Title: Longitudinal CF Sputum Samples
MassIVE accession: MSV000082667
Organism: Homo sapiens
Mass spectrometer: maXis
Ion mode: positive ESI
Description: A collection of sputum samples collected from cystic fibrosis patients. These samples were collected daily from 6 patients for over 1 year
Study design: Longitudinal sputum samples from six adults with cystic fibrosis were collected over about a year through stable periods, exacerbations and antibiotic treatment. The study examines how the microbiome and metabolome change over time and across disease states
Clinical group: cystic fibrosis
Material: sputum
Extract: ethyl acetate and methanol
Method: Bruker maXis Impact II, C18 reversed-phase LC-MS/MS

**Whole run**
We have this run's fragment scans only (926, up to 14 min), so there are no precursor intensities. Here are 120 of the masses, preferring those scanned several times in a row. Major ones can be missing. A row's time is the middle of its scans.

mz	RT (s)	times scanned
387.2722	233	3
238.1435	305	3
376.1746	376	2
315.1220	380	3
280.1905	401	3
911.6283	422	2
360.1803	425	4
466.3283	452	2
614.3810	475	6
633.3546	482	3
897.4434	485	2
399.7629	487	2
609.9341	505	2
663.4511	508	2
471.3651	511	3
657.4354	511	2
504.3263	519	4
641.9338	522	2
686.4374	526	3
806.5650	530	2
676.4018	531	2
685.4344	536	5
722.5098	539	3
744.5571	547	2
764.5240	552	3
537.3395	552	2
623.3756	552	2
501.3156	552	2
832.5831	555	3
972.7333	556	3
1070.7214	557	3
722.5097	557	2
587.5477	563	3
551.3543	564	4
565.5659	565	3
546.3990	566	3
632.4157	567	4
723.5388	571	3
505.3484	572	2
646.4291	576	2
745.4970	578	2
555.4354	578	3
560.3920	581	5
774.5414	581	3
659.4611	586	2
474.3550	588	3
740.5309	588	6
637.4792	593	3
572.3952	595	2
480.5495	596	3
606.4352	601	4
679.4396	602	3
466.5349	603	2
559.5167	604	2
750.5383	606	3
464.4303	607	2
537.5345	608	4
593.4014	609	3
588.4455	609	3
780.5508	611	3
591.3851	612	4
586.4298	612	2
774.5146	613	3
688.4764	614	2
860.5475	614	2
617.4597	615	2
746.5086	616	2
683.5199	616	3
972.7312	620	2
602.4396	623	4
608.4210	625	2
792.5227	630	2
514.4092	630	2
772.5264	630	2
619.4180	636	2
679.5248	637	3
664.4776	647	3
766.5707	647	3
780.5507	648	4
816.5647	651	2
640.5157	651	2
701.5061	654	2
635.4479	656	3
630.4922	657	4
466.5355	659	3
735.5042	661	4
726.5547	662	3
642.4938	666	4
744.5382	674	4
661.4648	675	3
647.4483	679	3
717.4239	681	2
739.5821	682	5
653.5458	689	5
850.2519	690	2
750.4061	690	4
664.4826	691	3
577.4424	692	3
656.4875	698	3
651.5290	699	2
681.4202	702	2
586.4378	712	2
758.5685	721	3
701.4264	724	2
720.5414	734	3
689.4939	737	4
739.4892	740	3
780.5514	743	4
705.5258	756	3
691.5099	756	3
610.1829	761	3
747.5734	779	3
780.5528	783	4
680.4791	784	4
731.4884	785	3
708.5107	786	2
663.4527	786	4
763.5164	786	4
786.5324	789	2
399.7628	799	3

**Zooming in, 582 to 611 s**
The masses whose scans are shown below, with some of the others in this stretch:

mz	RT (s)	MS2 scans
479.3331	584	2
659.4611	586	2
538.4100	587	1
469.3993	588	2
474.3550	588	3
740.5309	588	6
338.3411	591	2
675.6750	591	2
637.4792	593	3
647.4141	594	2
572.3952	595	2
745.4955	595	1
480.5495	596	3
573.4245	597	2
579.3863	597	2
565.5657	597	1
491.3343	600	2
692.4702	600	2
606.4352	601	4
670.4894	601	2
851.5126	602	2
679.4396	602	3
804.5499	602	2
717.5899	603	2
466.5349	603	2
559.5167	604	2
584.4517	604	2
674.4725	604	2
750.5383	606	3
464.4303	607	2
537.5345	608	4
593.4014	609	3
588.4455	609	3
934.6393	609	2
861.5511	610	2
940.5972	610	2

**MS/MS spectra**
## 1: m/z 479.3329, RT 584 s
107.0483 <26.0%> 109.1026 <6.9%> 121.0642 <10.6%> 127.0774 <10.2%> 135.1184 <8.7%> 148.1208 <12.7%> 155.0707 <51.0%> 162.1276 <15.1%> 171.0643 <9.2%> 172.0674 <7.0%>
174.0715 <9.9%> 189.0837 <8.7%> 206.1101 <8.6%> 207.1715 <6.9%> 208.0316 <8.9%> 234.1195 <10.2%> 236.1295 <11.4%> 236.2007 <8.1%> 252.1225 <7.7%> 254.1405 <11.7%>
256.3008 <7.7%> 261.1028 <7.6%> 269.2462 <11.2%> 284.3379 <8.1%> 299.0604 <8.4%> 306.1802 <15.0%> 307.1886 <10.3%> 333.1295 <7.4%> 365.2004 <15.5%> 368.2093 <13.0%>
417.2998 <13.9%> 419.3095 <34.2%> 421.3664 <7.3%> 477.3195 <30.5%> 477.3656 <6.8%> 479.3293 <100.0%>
Precursor loses C2H4O2 to 419.3095. Low-mass fragments fit 162.1276 C11H16N+.

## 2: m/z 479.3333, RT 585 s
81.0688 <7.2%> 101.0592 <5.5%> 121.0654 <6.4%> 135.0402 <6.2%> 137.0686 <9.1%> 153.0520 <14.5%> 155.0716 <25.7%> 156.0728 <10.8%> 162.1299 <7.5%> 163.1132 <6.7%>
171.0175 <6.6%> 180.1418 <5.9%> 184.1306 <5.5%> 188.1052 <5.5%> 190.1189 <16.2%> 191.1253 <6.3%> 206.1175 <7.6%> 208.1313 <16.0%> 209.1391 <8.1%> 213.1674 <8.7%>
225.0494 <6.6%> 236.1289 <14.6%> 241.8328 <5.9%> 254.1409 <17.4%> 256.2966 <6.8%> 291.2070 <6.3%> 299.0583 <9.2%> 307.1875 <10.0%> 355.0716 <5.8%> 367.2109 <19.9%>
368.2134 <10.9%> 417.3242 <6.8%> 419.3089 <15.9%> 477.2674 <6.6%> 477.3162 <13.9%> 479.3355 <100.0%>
Precursor loses C2H4O2 to 419.3089. Low-mass fragments fit 121.0654 C8H9O+.

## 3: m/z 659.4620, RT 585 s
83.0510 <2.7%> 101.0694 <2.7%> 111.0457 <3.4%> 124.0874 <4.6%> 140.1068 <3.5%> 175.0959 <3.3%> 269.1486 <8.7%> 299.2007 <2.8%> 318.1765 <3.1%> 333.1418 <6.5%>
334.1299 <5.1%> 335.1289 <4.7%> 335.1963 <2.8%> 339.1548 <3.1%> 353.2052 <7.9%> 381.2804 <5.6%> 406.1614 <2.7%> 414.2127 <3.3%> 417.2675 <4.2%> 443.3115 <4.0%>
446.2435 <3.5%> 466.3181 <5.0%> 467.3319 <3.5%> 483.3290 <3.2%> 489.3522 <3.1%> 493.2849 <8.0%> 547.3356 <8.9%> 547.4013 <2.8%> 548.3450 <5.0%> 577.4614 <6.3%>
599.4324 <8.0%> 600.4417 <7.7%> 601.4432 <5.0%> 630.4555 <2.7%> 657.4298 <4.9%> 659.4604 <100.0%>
Ion C36H64N2NaO7+, likely [M+Na]+ of C36H64N2O7; structure open. This scan alone may not settle the call. Confidence 0.78.
Annotated peaks: 101.0694 = C4H9N2O+; 140.1068 = C8H14NO+; 175.0959 = C8H15O4+; 299.2007 = C20H27O2+; 381.2804 = C19H41O7+; 466.3181 = C26H44NO6+; 547.3356 = C28H48N2NaO7+; 547.4013 = C33H55O6+; 599.4324 = C34H60N2NaO5+; 601.4432 = C35H62NaO6+; 659.4604 = C36H64N2NaO7+ precursor

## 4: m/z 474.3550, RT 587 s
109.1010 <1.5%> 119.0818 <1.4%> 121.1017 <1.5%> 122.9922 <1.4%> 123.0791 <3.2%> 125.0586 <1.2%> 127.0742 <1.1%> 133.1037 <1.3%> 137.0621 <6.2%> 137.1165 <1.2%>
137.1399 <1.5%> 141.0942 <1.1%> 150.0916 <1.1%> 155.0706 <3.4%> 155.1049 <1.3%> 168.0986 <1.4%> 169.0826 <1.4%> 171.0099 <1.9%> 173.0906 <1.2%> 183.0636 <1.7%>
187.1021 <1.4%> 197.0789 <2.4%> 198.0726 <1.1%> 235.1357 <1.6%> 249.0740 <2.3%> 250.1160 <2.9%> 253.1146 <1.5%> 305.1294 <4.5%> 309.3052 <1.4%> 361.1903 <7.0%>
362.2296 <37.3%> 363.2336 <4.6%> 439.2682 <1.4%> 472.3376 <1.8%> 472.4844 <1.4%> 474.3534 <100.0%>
Ion formula probably C29H48NO4+. This scan alone may not settle the call. Confidence 0.84.
Annotated peaks: 121.1017 = C9H13+; 123.0791 = C8H11O+; 155.0706 = C8H11O3+; 183.0636 = C9H11O4+; 197.0789 = C10H13O4+; 362.2296 = C21H32NO4+; 474.3534 = C29H48NO4+ precursor

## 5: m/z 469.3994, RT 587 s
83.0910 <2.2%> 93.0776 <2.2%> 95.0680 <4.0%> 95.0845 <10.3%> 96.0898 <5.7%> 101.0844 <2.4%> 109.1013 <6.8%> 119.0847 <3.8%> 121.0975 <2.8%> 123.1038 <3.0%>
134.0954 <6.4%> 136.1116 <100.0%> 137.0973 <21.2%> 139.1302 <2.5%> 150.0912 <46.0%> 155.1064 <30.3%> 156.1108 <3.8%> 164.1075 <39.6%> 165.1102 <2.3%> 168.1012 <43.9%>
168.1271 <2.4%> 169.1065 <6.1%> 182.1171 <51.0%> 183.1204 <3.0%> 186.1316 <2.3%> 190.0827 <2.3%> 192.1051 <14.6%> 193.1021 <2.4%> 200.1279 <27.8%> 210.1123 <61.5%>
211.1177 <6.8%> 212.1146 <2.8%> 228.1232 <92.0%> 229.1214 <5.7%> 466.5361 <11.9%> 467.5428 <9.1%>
Tentative formulas, best first: C27H53N2O4+, score 0.51. The first would be C27H52N2O4 as [M+H]+. If C27H53N2O4+: fragment formulas: 229.1214 C15H17O2+, 228.1232 C11H18NO4+, 210.1123 C11H16NO3+, 200.1279 C10H18NO3+, 182.1171 C10H16NO2+, 168.1012 C9H14NO2+, 164.1075 C10H14NO+, 155.1064 C9H15O2+, 150.0912 C9H12NO+, 136.1116 C9H14N+, 134.0954 C9H12N+, 109.1013 C8H13+, 95.0845 C7H11+.

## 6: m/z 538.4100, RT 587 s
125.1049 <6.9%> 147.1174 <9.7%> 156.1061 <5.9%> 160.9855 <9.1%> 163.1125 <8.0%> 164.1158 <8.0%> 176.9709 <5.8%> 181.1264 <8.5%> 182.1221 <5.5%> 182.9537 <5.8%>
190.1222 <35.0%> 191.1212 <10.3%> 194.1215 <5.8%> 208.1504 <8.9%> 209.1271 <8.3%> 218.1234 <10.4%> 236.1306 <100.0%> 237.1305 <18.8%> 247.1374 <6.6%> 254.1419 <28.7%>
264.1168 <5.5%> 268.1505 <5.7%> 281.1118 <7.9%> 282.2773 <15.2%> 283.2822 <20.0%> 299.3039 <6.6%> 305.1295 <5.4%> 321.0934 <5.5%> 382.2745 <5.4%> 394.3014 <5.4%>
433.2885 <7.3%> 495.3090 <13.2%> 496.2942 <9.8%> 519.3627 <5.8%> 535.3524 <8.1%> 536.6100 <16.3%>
Ion formula probably C31H56NO6+. This ion alone may not settle the call. Some main peaks are unassigned, so the spectrum may be mixed.

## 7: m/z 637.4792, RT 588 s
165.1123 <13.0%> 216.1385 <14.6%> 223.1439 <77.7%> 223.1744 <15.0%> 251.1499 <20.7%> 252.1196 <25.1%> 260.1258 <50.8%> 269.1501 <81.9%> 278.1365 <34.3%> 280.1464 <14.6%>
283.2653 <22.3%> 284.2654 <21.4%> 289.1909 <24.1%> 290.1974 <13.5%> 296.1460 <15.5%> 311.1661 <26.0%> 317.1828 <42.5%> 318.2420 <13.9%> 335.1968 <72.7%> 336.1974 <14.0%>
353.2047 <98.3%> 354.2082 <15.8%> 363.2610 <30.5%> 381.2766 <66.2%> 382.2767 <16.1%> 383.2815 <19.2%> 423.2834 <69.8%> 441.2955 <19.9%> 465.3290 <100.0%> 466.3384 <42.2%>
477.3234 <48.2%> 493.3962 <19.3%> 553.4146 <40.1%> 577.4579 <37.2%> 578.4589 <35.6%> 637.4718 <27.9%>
Ion C36H65N2O7+, likely [M+H]+ of C36H64N2O7; structure open. This ion alone may not settle the call. Confidence 0.74.
Annotated peaks: 165.1123 = C7H17O4+; 216.1385 = C14H18NO+; 223.1439 = C12H19N2O2+; 251.1499 = C11H23O6+; 260.1258 = C15H18NO3+; 269.1501 = C13H21N2O4+; 278.1365 = C15H20NO4+; 289.1909 = C17H25N2O2+; 290.1974 = C14H28NO5+; 296.1460 = C15H22NO5+; 318.2420 = C20H32NO2+; 353.2047 = C18H29N2O5+; 381.2766 = C21H37N2O4+; 382.2767 = C18H40NO7+; 423.2834 = C23H39N2O5+; 441.2955 = C23H41N2O6+; 465.3290 = C26H45N2O5+; 477.3234 = C28H45O6+; 493.3962 = C29H53N2O4+; 553.4146 = C31H57N2O6+; 577.4579 = C34H61N2O5+; 637.4718 = C36H65N2O7+ precursor

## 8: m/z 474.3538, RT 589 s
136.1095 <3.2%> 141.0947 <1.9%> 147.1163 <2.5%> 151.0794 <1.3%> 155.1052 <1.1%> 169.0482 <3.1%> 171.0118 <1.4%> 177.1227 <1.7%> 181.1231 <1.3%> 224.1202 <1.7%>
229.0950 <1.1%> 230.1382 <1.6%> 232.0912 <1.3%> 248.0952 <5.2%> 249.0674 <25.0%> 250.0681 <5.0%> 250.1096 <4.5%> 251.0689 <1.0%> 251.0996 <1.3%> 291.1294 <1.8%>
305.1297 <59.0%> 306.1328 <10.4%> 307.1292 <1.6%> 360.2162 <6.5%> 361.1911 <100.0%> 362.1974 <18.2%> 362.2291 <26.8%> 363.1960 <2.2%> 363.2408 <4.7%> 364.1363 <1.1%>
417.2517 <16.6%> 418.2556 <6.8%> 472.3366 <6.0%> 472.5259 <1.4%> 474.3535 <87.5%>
Ion formula probably C29H48NO4+. This scan alone may not settle the call. Some main peaks are unassigned, so the spectrum may be mixed.

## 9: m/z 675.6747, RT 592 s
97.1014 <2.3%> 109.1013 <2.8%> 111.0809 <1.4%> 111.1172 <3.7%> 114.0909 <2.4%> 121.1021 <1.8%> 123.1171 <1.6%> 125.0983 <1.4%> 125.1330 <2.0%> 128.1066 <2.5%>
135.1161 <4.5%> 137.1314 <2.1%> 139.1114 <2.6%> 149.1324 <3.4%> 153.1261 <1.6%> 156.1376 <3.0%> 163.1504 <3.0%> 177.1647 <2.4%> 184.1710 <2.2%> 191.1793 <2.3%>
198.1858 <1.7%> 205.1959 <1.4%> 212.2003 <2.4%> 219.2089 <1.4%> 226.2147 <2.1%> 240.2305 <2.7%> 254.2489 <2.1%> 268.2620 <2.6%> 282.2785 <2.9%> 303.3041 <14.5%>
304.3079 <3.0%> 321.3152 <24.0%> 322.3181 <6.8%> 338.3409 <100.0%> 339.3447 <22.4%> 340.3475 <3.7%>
Ion formula C44H87N2O2+; adduct and structure open. Confidence 1.00.
Annotated peaks: 135.1161 = C10H15+; 303.3041 = C22H39+; 321.3152 = C22H41O+; 338.3409 = C22H44NO+

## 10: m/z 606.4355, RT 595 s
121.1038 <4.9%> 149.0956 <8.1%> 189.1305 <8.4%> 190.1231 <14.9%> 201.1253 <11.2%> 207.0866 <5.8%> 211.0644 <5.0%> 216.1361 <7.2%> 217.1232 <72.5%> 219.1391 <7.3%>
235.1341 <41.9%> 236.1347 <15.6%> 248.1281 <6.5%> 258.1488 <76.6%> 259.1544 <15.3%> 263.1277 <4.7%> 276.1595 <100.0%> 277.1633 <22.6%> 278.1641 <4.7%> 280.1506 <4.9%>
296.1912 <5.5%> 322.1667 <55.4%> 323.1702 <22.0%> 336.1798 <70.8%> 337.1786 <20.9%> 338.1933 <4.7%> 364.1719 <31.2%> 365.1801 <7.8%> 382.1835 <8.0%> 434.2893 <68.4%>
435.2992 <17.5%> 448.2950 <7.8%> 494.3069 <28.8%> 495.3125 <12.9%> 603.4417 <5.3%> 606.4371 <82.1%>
Tentative formulas, best first: C35H60NO7+, score 0.65. If C35H60NO7+: assigned ions: 494.3069 C27H44NO7+, 434.2893 C25H40NO5+, 382.1835 C19H28NO7+, 364.1719 C19H26NO6+, 338.1933 C18H28NO5+, 336.1798 C18H26NO5+, 322.1667 C17H24NO5+, 276.1595 C16H22NO3+, 263.1277 C15H19O4+, 258.1488 C16H20NO2+, 248.1281 C14H18NO3+, 235.1341 C14H19O3+, 219.1391 C14H19O2+, 217.1232 C14H17O2+, 216.1361 C14H18NO+, 207.0866 C8H15O6+, 201.1253 C14H17O+, 190.1231 C12H16NO+, 149.0956 C10H13O+.

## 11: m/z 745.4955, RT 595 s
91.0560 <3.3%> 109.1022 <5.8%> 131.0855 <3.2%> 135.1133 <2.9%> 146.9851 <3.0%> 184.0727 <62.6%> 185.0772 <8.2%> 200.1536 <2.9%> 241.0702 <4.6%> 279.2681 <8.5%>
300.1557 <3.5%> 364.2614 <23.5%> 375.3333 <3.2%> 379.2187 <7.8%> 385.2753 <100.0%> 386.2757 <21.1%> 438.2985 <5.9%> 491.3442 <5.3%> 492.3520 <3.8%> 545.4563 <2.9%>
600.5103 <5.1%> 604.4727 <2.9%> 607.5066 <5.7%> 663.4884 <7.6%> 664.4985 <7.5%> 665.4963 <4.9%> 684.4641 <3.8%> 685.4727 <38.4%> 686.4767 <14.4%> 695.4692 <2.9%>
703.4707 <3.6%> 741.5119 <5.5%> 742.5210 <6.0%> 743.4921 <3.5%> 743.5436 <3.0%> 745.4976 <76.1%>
Precursor loses C2H4O2 to 685.4727. Low-mass fragments fit 109.1022 C8H13+.

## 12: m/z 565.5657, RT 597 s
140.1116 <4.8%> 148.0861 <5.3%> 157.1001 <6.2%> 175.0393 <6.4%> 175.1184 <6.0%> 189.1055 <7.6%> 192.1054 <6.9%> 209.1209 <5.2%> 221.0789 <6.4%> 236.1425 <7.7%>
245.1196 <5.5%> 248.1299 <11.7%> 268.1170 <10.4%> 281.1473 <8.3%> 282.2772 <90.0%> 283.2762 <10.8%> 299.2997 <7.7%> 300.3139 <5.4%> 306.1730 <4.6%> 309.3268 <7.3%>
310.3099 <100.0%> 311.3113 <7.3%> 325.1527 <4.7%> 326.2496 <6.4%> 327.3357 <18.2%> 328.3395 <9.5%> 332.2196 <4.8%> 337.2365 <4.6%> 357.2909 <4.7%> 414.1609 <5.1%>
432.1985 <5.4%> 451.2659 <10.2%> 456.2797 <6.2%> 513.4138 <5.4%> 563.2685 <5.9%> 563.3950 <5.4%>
Ion formula probably C36H73N2O2+. Confidence 0.58.
Annotated peaks: 157.1001 = C12H13+; 282.2772 = C18H36NO+; 283.2762 = C17H35N2O+; 309.3268 = C20H41N2+; 310.3099 = C20H40NO+; 327.3357 = C20H43N2O+
Candidates for C36H72N2O2 [M+H]+, with the chance of each: 18% N-[2-(hexadecanoylamino)ethyl]octadecanamide, CCCCCCCCCCCCCCCCCC(=O)NCCNC(=O)CCCCCCCCCCCCCCC; 14% N-[4-(hexadecanoylamino)butyl]hexadecanamide, CCCCCCCCCCCCCCCC(=O)NCCCCNC(=O)CCCCCCCCCCCCCCC; 68% something else

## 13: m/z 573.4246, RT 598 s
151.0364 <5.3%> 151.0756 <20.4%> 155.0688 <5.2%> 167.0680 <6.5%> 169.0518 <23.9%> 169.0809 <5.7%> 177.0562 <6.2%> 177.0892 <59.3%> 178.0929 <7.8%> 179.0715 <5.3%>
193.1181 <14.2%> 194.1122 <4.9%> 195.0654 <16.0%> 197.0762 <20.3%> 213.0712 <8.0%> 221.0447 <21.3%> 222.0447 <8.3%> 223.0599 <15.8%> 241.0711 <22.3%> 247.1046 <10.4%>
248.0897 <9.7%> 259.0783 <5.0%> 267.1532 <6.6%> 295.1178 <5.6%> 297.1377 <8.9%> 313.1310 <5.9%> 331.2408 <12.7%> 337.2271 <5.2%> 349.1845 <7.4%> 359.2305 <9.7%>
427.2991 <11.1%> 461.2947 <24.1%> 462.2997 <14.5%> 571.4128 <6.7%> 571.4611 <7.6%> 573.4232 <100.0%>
Ion formula probably C32H58N2NaO5+. This ion alone may not settle the call. Confidence 0.72.
Annotated peaks: 151.0364 = C6H8NaO3+; 151.0756 = C9H11O2+; 167.0680 = C7H12NaO3+; 169.0809 = C4H13N2O5+; 179.0715 = C10H11O3+; 195.0654 = C10H11O4+; 197.0762 = C8H14NaO4+; 221.0447 = C11H9O5+; 223.0599 = C11H11O5+; 247.1046 = C11H16N2NaO3+; 359.2305 = C19H32N2NaO3+; 461.2947 = C24H42N2NaO5+; 573.4232 = C32H58N2NaO5+ precursor

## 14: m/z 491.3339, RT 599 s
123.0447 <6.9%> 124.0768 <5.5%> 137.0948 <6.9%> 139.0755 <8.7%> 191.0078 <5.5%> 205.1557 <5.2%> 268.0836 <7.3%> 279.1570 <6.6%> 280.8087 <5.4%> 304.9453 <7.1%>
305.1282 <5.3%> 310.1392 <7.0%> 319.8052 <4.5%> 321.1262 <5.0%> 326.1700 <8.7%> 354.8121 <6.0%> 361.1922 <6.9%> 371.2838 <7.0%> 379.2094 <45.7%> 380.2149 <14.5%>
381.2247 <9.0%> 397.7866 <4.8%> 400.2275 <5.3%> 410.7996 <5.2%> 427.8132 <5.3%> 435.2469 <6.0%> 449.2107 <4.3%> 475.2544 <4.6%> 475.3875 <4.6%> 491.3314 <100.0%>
Low-mass fragments fit 124.0768 C7H10NO+, 123.0447 C7H7O2+.

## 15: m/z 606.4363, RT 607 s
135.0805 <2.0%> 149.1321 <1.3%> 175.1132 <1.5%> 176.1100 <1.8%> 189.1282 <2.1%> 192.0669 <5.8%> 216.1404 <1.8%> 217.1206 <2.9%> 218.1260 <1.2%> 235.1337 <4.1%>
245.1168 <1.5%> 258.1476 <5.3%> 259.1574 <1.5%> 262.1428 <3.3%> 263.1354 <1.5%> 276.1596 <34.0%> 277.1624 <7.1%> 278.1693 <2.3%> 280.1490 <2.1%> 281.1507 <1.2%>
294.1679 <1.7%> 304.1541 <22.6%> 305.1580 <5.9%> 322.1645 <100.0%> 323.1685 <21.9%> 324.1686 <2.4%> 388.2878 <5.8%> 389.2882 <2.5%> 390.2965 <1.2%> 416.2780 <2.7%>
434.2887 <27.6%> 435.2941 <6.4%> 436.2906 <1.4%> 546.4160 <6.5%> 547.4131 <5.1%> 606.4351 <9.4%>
Ion formula probably C33H61NNaO7+. This ion alone may not settle the call. Confidence 0.64.
Annotated peaks: 235.1337 = C14H19O3+; 276.1596 = C16H22NO3+; 304.1541 = C17H22NO4+; 434.2887 = C23H41NNaO5+; 606.4351 = C33H61NNaO7+ precursor

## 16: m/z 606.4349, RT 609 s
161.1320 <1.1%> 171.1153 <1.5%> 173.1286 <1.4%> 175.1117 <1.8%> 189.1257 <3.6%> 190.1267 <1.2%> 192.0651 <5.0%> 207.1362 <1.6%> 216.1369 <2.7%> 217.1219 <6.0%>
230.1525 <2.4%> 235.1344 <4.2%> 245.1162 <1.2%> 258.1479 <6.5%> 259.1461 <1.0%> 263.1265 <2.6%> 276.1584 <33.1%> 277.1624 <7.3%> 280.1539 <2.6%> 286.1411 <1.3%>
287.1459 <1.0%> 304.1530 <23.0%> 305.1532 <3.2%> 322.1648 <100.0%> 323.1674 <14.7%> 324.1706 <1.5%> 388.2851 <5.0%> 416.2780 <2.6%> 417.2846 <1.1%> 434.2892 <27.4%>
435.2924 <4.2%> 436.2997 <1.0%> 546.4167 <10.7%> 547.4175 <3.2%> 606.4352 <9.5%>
Precursor loses C2H4O2 to 546.4167. Tentative formulas, best first: C35H60NO7+, score 0.43.

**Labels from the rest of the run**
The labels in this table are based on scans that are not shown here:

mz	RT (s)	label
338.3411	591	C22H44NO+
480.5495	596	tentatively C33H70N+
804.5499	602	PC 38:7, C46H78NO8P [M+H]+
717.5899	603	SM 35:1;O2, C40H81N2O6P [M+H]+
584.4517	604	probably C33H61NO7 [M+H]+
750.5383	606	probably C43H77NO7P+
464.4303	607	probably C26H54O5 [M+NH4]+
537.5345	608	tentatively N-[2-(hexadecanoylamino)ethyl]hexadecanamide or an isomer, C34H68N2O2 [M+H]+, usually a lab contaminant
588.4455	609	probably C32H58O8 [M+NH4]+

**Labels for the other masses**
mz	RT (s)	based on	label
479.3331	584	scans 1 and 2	not assigned
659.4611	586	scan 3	probably C36H64N2O7 [M+Na]+
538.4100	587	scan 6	tentatively C31H56NO6+ (the spectrum may be mixed)
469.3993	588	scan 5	not assigned
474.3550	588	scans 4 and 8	tentatively C29H48NO4+
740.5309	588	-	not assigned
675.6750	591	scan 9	C44H87N2O2+
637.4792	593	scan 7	probably C36H64N2O7 [M+H]+
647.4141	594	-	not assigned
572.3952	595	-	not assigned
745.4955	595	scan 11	not assigned
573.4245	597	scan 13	tentatively C32H58N2NaO5+
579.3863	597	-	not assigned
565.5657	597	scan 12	tentatively C36H73N2O2+
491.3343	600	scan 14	not assigned
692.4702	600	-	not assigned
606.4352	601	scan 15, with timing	probably [M+Na]+ of the molecule that gives 584.4517 (C33H61NO7)
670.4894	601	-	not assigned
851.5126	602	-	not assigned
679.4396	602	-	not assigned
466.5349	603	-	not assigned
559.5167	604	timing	probably [M+Na]+ of the molecule that gives 537.5345 (tentatively N-[2-(hexadecanoylamino)ethyl]hexadecanamide or an isomer), usually a lab contaminant
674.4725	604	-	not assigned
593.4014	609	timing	probably [M+Na]+ of the molecule that gives 588.4455 (C32H58O8)
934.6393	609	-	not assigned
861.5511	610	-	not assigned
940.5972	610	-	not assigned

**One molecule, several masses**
- At 604 s, 2 masses probably come from one molecule, C33H61NO7: 584.4517 [M+H]+ and 606.4352 [M+Na]+.
- At 608 s, 2 masses probably come from one molecule, tentatively N-[2-(hexadecanoylamino)ethyl]hexadecanamide or an isomer (C34H68N2O2), usually a lab contaminant: 537.5345 [M+H]+ and 559.5167 [M+Na]+.
- At 609 s, 2 masses probably come from one molecule, C32H58O8: 588.4455 [M+NH4]+ and 593.4014 [M+Na]+.